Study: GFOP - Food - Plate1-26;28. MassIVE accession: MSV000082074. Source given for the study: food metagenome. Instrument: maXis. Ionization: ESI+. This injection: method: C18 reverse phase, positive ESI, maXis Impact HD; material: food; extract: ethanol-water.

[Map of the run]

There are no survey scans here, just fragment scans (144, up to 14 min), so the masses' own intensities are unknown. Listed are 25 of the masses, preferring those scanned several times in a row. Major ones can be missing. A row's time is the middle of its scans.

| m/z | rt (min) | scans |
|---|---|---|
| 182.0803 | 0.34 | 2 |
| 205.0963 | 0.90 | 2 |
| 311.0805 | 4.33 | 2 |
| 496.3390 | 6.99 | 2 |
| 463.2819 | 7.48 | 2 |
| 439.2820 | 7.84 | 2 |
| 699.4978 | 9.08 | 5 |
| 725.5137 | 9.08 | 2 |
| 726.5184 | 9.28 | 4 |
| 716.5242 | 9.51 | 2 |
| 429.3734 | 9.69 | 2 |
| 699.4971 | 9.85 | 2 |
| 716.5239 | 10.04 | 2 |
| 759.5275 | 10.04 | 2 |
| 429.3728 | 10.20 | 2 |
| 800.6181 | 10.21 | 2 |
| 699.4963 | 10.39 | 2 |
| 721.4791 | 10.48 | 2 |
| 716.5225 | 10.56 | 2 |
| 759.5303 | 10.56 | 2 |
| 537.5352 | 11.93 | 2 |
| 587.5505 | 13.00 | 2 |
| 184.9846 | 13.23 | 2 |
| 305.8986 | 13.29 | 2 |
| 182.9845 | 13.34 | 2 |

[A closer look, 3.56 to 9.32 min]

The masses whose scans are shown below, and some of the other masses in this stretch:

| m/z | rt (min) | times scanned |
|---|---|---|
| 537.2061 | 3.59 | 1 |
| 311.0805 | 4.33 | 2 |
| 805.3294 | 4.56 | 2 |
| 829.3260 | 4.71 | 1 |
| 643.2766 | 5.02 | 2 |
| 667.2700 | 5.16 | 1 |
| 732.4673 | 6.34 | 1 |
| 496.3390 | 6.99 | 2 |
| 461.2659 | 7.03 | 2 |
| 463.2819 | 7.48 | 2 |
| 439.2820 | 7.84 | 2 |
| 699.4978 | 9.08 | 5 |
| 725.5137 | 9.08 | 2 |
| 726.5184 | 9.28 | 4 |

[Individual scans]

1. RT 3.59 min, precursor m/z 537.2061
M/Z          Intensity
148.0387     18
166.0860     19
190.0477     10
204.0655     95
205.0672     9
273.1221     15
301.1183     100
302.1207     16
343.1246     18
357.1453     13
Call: Best ion formula, uncertain: C25H33N2O11+. Estimated probability 0.70.
Fragment ions: m/z 357.1453 C24H21O3+ | m/z 343.1246 C15H21NO8+• | m/z 301.1183 C16H17N2O4+ | m/z 273.1221 C15H17N2O3+ | m/z 204.0655 C11H10NO3+ | m/z 190.0477 C10H8NO3+ | m/z 166.0860 C9H12NO2+ | m/z 148.0387 C8H6NO2+

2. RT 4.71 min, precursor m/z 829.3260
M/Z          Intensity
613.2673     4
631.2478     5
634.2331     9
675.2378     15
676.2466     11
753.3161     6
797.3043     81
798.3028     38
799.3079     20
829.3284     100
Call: Composition C41H50N4NaO13+; not identified further. This ion alone may not settle the call.

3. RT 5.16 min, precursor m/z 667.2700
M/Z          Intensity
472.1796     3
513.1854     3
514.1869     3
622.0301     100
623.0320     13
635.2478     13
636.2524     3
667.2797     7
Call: Best ion formula, uncertain: C35H40N4NaO8+. This scan alone may not settle the call. Some main peaks are unassigned, so the spectrum may be mixed.

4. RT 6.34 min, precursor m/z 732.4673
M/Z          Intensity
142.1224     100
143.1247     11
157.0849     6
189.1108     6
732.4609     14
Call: Tentatively Spinosyn A, CCC1CCCC(OC2CCC(N(C)C)C(C)O2)C(C)C(=O)C2=CC3C(C=CC4CC(OC5OC(C)C(OC)C(OC)C5OC)CC43)C2CC(=O)O1 or a related isomer (C41H65NO10, [M+H]+). Estimated probability 0.52.
Fragment ions: m/z 732.4609 precursor | m/z 189.1108 C9H17O4+ | m/z 157.0849 C8H13O3+ | m/z 142.1224 C8H16NO+

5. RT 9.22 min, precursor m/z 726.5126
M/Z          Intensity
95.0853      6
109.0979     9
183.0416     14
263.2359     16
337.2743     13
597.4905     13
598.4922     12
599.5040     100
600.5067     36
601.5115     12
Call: Best ion formula, uncertain: C41H74O8P+. What was isolated is the M+1 isotope of that ion. Estimated probability 0.65.

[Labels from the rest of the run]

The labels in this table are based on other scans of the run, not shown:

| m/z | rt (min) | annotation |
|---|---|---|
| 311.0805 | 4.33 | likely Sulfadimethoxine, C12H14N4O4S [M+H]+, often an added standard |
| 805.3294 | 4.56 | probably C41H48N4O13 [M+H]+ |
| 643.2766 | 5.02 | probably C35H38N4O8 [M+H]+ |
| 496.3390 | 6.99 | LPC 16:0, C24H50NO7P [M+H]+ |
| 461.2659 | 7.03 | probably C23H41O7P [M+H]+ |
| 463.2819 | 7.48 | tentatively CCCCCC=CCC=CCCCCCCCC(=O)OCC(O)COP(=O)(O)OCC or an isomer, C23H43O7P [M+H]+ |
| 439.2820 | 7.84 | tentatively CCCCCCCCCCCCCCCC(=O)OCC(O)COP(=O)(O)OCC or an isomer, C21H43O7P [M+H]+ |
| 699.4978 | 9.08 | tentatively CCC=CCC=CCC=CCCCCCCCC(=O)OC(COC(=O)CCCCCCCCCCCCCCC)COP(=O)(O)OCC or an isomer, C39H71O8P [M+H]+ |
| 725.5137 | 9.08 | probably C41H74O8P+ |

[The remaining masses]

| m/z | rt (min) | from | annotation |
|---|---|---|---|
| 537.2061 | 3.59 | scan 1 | tentatively C25H33N2O11+ |
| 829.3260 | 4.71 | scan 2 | probably C41H50N4NaO13+ |
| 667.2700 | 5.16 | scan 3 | tentatively C35H40N4NaO8+ (the spectrum may be mixed) |
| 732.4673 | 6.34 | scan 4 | tentatively Spinosyn A or an isomer, C41H65NO10 [M+H]+ |
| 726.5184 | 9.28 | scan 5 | perhaps an isotope peak of C41H74O8P+ |